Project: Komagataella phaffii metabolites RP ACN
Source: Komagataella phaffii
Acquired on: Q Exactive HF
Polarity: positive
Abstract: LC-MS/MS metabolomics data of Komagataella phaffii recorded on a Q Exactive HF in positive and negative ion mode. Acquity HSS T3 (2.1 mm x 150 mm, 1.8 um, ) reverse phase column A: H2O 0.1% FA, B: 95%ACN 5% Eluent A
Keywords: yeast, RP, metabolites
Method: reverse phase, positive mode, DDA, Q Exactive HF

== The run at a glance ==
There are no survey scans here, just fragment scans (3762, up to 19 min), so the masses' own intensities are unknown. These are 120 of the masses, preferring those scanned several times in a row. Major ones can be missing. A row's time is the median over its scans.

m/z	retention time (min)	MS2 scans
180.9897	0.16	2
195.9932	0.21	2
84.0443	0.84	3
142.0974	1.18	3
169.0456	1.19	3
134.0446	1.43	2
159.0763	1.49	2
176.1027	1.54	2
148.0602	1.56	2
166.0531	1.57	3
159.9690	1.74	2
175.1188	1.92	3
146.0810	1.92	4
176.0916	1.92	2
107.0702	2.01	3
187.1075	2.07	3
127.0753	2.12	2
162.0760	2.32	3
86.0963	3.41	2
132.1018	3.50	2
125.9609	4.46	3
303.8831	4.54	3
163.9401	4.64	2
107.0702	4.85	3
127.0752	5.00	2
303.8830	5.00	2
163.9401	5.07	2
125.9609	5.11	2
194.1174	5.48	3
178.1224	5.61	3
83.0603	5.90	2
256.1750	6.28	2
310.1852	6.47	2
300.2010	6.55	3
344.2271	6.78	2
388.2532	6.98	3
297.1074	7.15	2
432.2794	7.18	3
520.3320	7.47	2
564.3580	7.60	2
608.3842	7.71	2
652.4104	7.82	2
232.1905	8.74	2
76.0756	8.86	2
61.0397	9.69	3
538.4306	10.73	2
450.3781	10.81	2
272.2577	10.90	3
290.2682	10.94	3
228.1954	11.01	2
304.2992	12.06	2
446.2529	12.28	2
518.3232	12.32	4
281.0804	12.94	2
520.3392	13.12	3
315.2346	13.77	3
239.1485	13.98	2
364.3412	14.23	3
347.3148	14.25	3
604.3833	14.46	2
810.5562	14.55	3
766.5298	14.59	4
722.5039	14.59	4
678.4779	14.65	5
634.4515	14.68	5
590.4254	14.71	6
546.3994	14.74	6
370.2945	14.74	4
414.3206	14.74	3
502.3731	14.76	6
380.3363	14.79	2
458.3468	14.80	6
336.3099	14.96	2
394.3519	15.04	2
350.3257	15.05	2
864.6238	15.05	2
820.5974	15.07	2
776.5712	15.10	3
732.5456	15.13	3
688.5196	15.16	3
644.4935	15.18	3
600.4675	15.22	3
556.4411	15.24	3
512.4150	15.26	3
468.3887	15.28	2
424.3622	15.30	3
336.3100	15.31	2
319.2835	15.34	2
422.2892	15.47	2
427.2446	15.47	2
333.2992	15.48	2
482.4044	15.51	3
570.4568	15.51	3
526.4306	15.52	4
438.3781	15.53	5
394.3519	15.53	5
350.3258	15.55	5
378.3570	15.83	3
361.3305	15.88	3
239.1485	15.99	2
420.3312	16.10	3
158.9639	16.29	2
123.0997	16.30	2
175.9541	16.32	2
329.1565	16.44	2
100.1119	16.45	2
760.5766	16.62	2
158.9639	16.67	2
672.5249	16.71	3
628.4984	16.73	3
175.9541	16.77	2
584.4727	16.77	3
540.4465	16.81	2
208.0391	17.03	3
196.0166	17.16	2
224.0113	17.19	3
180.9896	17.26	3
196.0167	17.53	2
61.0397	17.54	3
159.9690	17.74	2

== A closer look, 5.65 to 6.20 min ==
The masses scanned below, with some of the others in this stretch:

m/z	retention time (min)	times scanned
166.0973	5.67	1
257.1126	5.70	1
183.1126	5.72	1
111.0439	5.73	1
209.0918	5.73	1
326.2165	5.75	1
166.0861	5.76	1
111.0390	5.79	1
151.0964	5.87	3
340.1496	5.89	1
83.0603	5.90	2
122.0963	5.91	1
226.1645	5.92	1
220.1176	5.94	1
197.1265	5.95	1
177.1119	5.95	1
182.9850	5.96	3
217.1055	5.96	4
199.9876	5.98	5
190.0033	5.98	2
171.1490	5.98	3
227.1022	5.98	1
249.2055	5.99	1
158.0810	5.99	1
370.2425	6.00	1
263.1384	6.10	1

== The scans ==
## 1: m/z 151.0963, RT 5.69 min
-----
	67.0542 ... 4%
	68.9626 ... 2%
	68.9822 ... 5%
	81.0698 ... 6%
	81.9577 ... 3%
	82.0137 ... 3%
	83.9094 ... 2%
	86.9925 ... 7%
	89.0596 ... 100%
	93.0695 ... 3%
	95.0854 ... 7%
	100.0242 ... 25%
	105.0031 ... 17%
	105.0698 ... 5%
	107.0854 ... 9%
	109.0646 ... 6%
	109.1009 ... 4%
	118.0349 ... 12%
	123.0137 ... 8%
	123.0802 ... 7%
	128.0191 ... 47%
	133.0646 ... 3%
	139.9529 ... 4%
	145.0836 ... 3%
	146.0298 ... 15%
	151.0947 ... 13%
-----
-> Tentatively Triethylene glycol, OCCOCCOCCO (C6H14O4, [M+H]+).

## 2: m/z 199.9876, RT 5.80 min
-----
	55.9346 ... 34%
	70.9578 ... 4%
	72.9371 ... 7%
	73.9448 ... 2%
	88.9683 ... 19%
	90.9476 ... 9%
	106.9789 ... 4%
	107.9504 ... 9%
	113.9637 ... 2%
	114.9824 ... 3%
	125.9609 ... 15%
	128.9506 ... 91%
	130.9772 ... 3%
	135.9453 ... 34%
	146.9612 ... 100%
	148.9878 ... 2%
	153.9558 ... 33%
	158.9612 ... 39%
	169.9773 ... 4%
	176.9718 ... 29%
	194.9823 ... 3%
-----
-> Reads as inorganic or metal-containing ion.

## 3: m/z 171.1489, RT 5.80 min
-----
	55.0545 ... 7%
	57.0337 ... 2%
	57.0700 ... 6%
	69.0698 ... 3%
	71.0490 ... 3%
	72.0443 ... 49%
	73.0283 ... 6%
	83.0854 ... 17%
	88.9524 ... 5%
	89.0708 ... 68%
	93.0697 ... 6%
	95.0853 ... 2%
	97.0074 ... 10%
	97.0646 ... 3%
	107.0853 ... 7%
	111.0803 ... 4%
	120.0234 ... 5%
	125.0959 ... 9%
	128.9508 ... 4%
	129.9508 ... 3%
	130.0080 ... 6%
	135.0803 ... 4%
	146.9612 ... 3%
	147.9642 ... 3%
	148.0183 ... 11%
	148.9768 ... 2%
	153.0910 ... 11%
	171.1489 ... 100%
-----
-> C9H19N2O+; most likely C9H18N2O as [M+H]+. No structure assigned.
Assigned peaks: 55.0545 C4H7+ (loss of C5H12N2O) | 57.0700 C4H9+ (loss of C5H10N2O) | 69.0698 C5H9+ (loss of C4H10N2O) | 71.0490 C4H7O+ (loss of C5H12N2) | 72.0443 C3H6NO+ (loss of C6H13N) | 83.0854 C6H11+ (loss of C3H8N2O) | 89.0708 C3H9N2O+ (loss of C6H10) | 93.0697 C7H9+ | 107.0853 C8H11+ | 111.0803 C7H11O+ (loss of C2H8N2) | 125.0959 C8H13O+ (loss of CH6N2) | 171.1489 C9H19N2O+ (precursor)
Candidates for C9H18N2O [M+H]+, with the chance of each: 3-Cyclohexyl-1,1-dimethylurea, CN(C)C(=O)NC1CCCCC1 0.32 | none of these 0.68

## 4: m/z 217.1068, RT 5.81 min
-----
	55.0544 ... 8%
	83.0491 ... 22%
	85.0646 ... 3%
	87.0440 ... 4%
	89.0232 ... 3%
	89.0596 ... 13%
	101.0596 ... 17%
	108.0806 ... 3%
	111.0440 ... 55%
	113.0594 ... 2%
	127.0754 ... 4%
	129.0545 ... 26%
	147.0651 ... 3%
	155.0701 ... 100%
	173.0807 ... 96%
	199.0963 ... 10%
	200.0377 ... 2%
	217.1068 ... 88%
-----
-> Ion formula C10H17O5+; adduct and structure open.
Assigned peaks: 55.0544 C4H7+ (loss of C6H10O5) | 83.0491 C5H7O+ (loss of C5H10O4) | 89.0596 C4H9O2+ (loss of C6H8O3) | 101.0596 C5H9O2+ (loss of C5H8O3) | 111.0440 C6H7O2+ (loss of C4H10O3) | 127.0754 C7H11O2+ (loss of C3H6O3) | 129.0545 C6H9O3+ (loss of C4H8O2) | 155.0701 C8H11O3+ (loss of C2H6O2) | 173.0807 C8H13O4+ (loss of C2H4O) | 199.0963 C10H15O4+ (loss of H2O) | 217.1068 C10H17O5+ (precursor)

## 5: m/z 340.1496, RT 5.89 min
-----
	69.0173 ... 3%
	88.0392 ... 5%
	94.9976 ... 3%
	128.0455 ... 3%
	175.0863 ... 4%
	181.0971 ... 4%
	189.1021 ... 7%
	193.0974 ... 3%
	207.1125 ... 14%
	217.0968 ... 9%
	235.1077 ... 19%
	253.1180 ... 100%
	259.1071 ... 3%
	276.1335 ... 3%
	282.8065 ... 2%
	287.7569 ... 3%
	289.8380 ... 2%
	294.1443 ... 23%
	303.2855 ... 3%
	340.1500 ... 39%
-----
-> C15H22N3O6+; most likely C15H21N3O6 as [M+H]+. No structure assigned. Likely class: Carboxylic acids and derivatives.
Assigned peaks: 88.0392 C3H6NO2+ | 175.0863 C10H11N2O+ (loss of C5H11NO5) | 181.0971 C9H13N2O2+ (loss of C6H9NO4) | 189.1021 C11H13N2O+ (loss of C4H9NO5) | 207.1125 C11H15N2O2+ (loss of C4H7NO4) | 217.0968 C12H13N2O2+ (loss of C3H9NO4) | 235.1077 C12H15N2O3+ (loss of C3H7NO3) | 253.1180 C12H17N2O4+ (loss of C3H5NO2) | 294.1443 C14H20N3O4+ (loss of CH2O2) | 340.1500 C15H22N3O6+ (precursor)
Candidates for C15H21N3O6 [M+H]+, with the chance of each: NC(COC(=O)C(N)COC(=O)C(N)Cc1ccccc1)C(=O)O 0.11 | NC(COC(=O)CCCc1ccc(CC(N)C(=O)O)nc1)C(=O)O (in silico) 0.08 | NC(Cc1cc(CC(N)C(=O)O)cc(CC(N)C(=O)O)c1)C(=O)O 0.04 | none of these 0.77

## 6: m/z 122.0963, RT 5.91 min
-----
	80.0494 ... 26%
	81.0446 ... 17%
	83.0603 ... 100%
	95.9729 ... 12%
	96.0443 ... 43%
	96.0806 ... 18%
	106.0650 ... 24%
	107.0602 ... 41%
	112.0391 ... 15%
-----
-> Best ion formula, uncertain: C8H12N+. The call may need more than this one scan. Much of the strong signal is not assigned to this ion.

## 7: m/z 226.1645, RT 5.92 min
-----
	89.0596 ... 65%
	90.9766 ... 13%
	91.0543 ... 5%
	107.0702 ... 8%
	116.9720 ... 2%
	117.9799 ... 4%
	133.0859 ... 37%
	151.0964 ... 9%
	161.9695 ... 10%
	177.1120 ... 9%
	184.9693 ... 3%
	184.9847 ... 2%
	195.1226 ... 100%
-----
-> Tentatively COCCOCCOCCOCCO (C9H20O5, [M+NH4]+). Likely class: Organooxygen compounds.
Assigned peaks: 89.0596 C4H9O2+ | 91.0543 C7H7+ | 107.0702 C4H11O3+ (loss of C5H13NO2) | 133.0859 C6H13O3+ | 151.0964 C6H15O4+ (loss of C3H9NO) | 177.1120 C8H17O4+ | 195.1226 C8H19O5+ (loss of CH5N)
Candidates for C9H20O5 [M+NH4]+, with the chance of each: COCCOCCOCCOCCO 0.67 | none of these 0.33

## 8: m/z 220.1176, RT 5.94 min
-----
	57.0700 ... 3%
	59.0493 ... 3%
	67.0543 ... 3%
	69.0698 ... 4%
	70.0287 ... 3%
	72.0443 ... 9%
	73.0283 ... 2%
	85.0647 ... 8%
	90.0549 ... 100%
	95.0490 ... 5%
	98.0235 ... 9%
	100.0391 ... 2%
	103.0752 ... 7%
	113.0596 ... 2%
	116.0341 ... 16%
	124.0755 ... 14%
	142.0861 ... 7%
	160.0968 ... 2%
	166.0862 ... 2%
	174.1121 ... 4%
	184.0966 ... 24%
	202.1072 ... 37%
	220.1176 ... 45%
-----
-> Neutral formula C9H17NO5 ([M+H]+); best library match pantothenic acid, SMILES C(CC(=O)O)NC(=O)C(O)C(C)(C)CO. Belongs to Organooxygen compounds.
Assigned peaks: 57.0700 C4H9+ (loss of C5H9NO5) | 59.0493 C3H7O+ (loss of C6H11NO4) | 67.0543 C5H7+ (loss of C4H11NO5) | 69.0698 C5H9+ (loss of C4H9NO5) | 70.0287 C3H4NO+ (loss of C6H14O4) | 72.0443 C3H6NO+ (loss of C6H12O4) | 73.0283 C3H5O2+ (loss of C6H13NO3) | 85.0647 C5H9O+ (loss of C4H9NO4) | 90.0549 C3H8NO2+ (loss of C6H10O3) | 95.0490 C6H7O+ | 98.0235 C4H4NO2+ | 100.0391 C4H6NO2+ (loss of C5H12O3) | 103.0752 C5H11O2+ (piece *C(O)C(C)(C)CO) | 113.0596 C6H9O2+ (loss of C3H9NO3) | 116.0341 C4H6NO3+ (piece *C(=O)NCCC(=O)O) | 124.0755 C7H10NO+ | 142.0861 C7H12NO2+ (loss of C2H6O3) | 160.0968 C7H14NO3+ (piece *CNC(=O)C(O)C(C)(C)CO) | 166.0862 C9H12NO2+ (loss of 3 H2O) | 174.1121 C8H16NO3+ (loss of CH2O2) | 184.0966 C9H14NO3+ (loss of 2 H2O) | 202.1072 C9H16NO4+ (loss of H2O) | 220.1176 C9H18NO5+ (precursor)

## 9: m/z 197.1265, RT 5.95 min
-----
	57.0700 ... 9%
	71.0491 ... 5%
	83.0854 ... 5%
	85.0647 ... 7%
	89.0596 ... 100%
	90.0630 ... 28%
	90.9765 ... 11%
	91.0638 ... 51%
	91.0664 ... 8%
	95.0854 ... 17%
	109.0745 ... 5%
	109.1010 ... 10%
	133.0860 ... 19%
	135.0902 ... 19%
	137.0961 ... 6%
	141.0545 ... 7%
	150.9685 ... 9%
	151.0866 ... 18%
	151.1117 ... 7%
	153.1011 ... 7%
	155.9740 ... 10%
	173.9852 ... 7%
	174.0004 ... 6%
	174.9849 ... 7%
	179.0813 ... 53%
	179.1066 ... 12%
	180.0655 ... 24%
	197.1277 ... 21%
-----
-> Low-mass fragments fit 151.1117 C10H15O+, 151.0866 C8H11N2O+, 137.0961 C9H13O+, 109.1010 C8H13+, 95.0854 C7H11+, 89.0596 C4H9O2+, 85.0647 C5H9O+, 83.0854 C6H11+, 71.0491 C4H7O+, 57.0700 C4H9+.

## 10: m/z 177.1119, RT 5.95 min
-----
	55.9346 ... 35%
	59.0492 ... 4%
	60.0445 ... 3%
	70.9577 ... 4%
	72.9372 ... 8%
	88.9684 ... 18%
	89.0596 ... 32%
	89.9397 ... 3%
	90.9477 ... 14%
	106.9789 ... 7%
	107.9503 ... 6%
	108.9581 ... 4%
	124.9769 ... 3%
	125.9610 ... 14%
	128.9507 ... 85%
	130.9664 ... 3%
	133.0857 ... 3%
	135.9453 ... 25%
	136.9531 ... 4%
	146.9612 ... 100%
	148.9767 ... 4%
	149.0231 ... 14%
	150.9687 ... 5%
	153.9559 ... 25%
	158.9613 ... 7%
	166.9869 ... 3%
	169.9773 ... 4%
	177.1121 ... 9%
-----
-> Reads as inorganic or metal-containing ion.

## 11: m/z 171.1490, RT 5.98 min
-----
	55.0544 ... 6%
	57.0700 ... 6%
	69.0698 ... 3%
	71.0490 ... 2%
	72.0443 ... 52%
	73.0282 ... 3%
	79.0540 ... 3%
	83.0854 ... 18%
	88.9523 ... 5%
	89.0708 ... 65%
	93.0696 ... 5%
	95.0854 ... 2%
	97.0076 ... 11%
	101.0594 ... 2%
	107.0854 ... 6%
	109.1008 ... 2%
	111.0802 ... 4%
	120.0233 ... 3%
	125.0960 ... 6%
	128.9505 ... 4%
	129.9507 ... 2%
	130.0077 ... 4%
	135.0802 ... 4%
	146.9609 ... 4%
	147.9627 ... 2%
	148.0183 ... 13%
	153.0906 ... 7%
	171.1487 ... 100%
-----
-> C9H19N2O+; most likely C9H18N2O as [M+H]+. No structure assigned.
Assigned peaks: 55.0544 C4H7+ (loss of C5H12N2O) | 57.0700 C4H9+ (loss of C5H10N2O) | 69.0698 C5H9+ (loss of C4H10N2O) | 72.0443 C3H6NO+ (loss of C6H13N) | 79.0540 C6H7+ | 83.0854 C6H11+ (loss of C3H8N2O) | 89.0708 C3H9N2O+ (loss of C6H10) | 93.0696 C7H9+ | 107.0854 C8H11+ | 111.0802 C7H11O+ (loss of C2H8N2) | 125.0960 C8H13O+ (loss of CH6N2) | 171.1487 C9H19N2O+ (precursor)
Candidates for C9H18N2O [M+H]+, with the chance of each: 3-Cyclohexyl-1,1-dimethylurea, CN(C)C(=O)NC1CCCCC1 0.33 | none of these 0.67

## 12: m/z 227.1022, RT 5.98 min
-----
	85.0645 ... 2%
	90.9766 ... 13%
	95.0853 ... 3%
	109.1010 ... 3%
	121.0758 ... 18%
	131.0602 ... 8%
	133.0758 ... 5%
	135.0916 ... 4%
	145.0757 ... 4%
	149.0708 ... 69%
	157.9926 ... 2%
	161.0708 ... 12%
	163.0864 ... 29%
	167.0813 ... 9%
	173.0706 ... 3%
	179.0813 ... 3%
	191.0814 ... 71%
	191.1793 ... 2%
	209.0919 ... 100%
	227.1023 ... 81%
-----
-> C10H15N2O4+; most likely C10H14N2O4 as [M+H]+. No structure assigned.
Assigned peaks: 121.0758 C7H9N2+ (loss of C3H6O4) | 131.0602 C8H7N2+ | 133.0758 C8H9N2+ (loss of C2H6O4) | 145.0757 C9H9N2+ | 149.0708 C8H9N2O+ (loss of C2H6O3) | 161.0708 C9H9N2O+ | 163.0864 C9H11N2O+ (loss of CH2O2 + H2O) | 167.0813 C8H11N2O2+ (loss of C2H4O2) | 191.0814 C10H11N2O2+ (loss of 2 H2O) | 209.0919 C10H13N2O3+ (loss of H2O) | 227.1023 C10H15N2O4+ (precursor)

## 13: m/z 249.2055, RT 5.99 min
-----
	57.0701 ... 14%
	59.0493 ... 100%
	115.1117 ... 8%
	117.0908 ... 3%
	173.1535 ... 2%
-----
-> C13H29O4+; most likely C13H28O4 as [M+H]+. No structure assigned. Likely class: Organooxygen compounds.
Assigned peaks: 57.0701 C4H9+ (loss of C9H20O4) | 59.0493 C3H7O+ (loss of C10H22O3) | 115.1117 C7H15O+ (loss of C6H14O3)
Candidates for C13H28O4 [M+H]+, with the chance of each: Tri(propylene glycol) butyl ether, CCCCOCC(C)OCC(C)OCC(C)O 0.11 | 2-[2-(2-butoxypropoxy)propoxy]propan-1-ol, CCCCOC(C)COC(C)COC(C)CO 0.04 | 3-[3-(3-butoxypropoxy)propoxy]propan-1-ol, CCCCOCCCOCCCOCCCO 0.03 | none of these 0.82

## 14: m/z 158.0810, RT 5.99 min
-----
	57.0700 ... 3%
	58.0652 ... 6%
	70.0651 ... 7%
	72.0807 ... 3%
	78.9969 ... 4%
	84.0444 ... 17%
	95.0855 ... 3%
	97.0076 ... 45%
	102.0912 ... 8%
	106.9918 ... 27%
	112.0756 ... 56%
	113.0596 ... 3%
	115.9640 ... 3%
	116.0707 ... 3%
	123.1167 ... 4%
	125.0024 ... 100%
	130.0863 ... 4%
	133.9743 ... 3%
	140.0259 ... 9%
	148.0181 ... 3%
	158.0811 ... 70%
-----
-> C7H12NO3+; most likely C7H11NO3 as [M+H]+. No structure assigned.

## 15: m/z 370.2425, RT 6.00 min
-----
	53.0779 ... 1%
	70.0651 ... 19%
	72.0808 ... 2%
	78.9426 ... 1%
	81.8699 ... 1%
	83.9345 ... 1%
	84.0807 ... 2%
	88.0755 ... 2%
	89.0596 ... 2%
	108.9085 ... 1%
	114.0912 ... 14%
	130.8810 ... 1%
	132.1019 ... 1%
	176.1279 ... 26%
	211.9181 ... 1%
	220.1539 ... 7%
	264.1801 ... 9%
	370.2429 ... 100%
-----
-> C16H36NO8+; most likely C16H35NO8 as [M+H]+. No structure assigned.
Assigned peaks: 70.0651 C4H8N+ | 72.0808 C4H10N+ | 84.0807 C5H10N+ | 88.0755 C4H10NO+ | 89.0596 C4H9O2+ | 114.0912 C6H12NO+ | 132.1019 C6H14NO2+ | 176.1279 C8H18NO3+ (loss of C8H18O5) | 220.1539 C10H22NO4+ (loss of C6H14O4) | 264.1801 C12H26NO5+ (loss of C4H10O3) | 370.2429 C16H36NO8+ (precursor)
Candidates for C16H35NO8 [M+H]+, with the chance of each: OCCOCCNCCOCCOCCOCCOCCOCCO 0.19 | OCCOCCOCCOCCNCCOCCOCCOCCO 0.14 | OCCOCCOCCN(CCOCCO)CCOCCOCCO 0.12 | OCCOCCOCCOCCN(CCOCCO)CCOCCO (in silico) 0.03 | none of these 0.52

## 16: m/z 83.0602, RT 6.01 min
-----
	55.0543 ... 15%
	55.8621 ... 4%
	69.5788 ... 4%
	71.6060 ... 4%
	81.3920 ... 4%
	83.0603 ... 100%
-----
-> Best ion formula, uncertain: C4H7N2+. Possibly formed in the source.

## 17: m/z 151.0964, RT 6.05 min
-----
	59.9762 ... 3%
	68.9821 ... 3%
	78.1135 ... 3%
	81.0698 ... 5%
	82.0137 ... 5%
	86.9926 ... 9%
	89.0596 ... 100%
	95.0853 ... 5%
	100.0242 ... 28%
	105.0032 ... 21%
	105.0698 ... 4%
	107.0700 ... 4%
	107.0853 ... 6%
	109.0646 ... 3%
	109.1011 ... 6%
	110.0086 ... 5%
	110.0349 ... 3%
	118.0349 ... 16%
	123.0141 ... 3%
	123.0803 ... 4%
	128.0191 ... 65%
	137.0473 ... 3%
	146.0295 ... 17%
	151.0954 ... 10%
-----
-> [M+H]+ of C6H14O4; a weak lead is Triethylene glycol, OCCOCCOCCO or something close to it.

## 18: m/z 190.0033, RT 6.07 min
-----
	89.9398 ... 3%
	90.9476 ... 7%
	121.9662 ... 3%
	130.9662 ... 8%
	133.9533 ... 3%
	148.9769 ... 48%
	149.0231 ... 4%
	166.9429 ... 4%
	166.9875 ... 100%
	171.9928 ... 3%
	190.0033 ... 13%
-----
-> Reads as inorganic or metal-containing ion.

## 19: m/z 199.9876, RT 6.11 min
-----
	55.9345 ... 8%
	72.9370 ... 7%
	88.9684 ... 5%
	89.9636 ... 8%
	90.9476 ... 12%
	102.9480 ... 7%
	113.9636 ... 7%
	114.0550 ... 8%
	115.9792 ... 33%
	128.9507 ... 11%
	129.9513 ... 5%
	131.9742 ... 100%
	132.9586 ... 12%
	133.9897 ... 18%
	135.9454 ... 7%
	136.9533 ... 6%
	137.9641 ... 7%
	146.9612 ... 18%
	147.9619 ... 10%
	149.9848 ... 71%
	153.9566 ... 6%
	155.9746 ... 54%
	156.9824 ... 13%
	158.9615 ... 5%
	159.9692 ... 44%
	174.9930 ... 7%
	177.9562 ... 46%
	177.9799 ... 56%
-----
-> Reads as inorganic or metal-containing ion.

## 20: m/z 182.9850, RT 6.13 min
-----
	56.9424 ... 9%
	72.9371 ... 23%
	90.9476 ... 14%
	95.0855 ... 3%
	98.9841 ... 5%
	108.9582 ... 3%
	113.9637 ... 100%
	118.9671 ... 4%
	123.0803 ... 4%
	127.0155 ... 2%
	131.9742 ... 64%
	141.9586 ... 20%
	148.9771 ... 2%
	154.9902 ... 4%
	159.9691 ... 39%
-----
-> Reads as inorganic or metal-containing ion.

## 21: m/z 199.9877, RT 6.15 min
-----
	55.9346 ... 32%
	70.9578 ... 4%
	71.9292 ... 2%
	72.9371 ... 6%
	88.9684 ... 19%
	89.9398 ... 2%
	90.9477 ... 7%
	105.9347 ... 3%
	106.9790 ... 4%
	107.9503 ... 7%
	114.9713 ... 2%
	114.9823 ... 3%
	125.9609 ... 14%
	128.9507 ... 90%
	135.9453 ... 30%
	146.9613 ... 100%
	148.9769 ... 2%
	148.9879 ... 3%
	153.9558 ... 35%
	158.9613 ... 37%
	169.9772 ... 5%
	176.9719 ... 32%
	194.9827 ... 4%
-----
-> Reads as inorganic or metal-containing ion.

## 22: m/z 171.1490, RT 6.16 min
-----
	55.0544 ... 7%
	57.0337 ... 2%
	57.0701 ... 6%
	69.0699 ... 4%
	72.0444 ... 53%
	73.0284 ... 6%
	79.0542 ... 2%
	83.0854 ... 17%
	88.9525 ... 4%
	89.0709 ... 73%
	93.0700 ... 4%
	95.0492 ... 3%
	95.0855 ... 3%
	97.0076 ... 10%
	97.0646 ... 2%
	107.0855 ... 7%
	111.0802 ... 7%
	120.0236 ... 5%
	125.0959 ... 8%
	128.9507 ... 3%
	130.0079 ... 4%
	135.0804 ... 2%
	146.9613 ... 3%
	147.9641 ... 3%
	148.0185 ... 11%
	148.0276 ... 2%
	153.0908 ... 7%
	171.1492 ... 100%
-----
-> C9H19N2O+; most likely C9H18N2O as [M+H]+. No structure assigned.
Assigned peaks: 55.0544 C4H7+ (loss of C5H12N2O) | 57.0701 C4H9+ (loss of C5H10N2O) | 69.0699 C5H9+ (loss of C4H10N2O) | 72.0444 C3H6NO+ (loss of C6H13N) | 83.0854 C6H11+ (loss of C3H8N2O) | 89.0709 C3H9N2O+ (loss of C6H10) | 93.0700 C7H9+ | 95.0855 C7H11+ (loss of C2H8N2O) | 107.0855 C8H11+ | 111.0802 C7H11O+ (loss of C2H8N2) | 125.0959 C8H13O+ (loss of CH6N2) | 171.1492 C9H19N2O+ (precursor)
Candidates for C9H18N2O [M+H]+, with the chance of each: 3-Cyclohexyl-1,1-dimethylurea, CN(C)C(=O)NC1CCCCC1 0.32 | none of these 0.68

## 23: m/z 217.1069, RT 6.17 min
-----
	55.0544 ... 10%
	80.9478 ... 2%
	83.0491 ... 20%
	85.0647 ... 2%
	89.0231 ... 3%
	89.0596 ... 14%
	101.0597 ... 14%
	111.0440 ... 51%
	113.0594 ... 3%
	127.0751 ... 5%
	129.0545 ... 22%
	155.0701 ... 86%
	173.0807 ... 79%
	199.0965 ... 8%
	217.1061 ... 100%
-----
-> Ion formula C10H17O5+; adduct and structure open.
Assigned peaks: 55.0544 C4H7+ (loss of C6H10O5) | 83.0491 C5H7O+ (loss of C5H10O4) | 89.0596 C4H9O2+ (loss of C6H8O3) | 101.0597 C5H9O2+ (loss of C5H8O3) | 111.0440 C6H7O2+ (loss of C4H10O3) | 127.0751 C7H11O2+ (loss of C3H6O3) | 129.0545 C6H9O3+ (loss of C4H8O2) | 155.0701 C8H11O3+ (loss of C2H6O2) | 173.0807 C8H13O4+ (loss of C2H4O) | 199.0965 C10H15O4+ (loss of H2O) | 217.1061 C10H17O5+ (precursor)

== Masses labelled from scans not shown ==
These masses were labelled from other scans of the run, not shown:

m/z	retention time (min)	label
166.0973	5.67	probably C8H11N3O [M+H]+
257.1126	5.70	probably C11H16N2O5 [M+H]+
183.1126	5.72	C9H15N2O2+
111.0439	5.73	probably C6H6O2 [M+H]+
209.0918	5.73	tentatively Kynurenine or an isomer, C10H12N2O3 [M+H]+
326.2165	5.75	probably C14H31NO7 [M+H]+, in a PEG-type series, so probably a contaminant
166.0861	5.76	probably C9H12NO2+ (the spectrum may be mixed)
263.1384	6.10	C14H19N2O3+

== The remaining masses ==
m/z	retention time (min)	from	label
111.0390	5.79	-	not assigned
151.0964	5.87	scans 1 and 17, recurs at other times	tentatively Triethylene glycol, C6H14O4 [M+H]+, usually a lab contaminant (perhaps background, or a peak's tail)
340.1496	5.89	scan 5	probably C15H21N3O6 [M+H]+
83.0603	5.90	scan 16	tentatively C4H7N2+
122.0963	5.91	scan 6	tentatively C8H12N+ (the spectrum may be mixed)
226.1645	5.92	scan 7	tentatively COCCOCCOCCOCCO, C9H20O5 [M+NH4]+, usually a lab contaminant
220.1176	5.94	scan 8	putatively pantothenic acid, C9H17NO5 [M+H]+
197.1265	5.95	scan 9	not assigned
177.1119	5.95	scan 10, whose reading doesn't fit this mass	not assigned
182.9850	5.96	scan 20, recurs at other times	probably an inorganic or metal-containing ion (perhaps background, or a peak's tail)
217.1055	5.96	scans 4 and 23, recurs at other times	C10H17O5+ (perhaps background, or a peak's tail)
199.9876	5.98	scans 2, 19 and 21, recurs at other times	probably an inorganic or metal-containing ion (perhaps background, or a peak's tail)
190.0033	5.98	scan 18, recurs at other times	probably an inorganic or metal-containing ion (perhaps background, or a peak's tail)
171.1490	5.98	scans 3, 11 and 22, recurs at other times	probably C9H18N2O [M+H]+ (perhaps background, or a peak's tail)
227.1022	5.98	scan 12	probably C10H14N2O4 [M+H]+
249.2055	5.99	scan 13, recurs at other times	probably C13H28O4 [M+H]+ (perhaps background, or a peak's tail)
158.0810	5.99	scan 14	probably C7H11NO3 [M+H]+
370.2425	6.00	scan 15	probably C16H35NO8 [M+H]+, in a PEG-type series, so probably a contaminant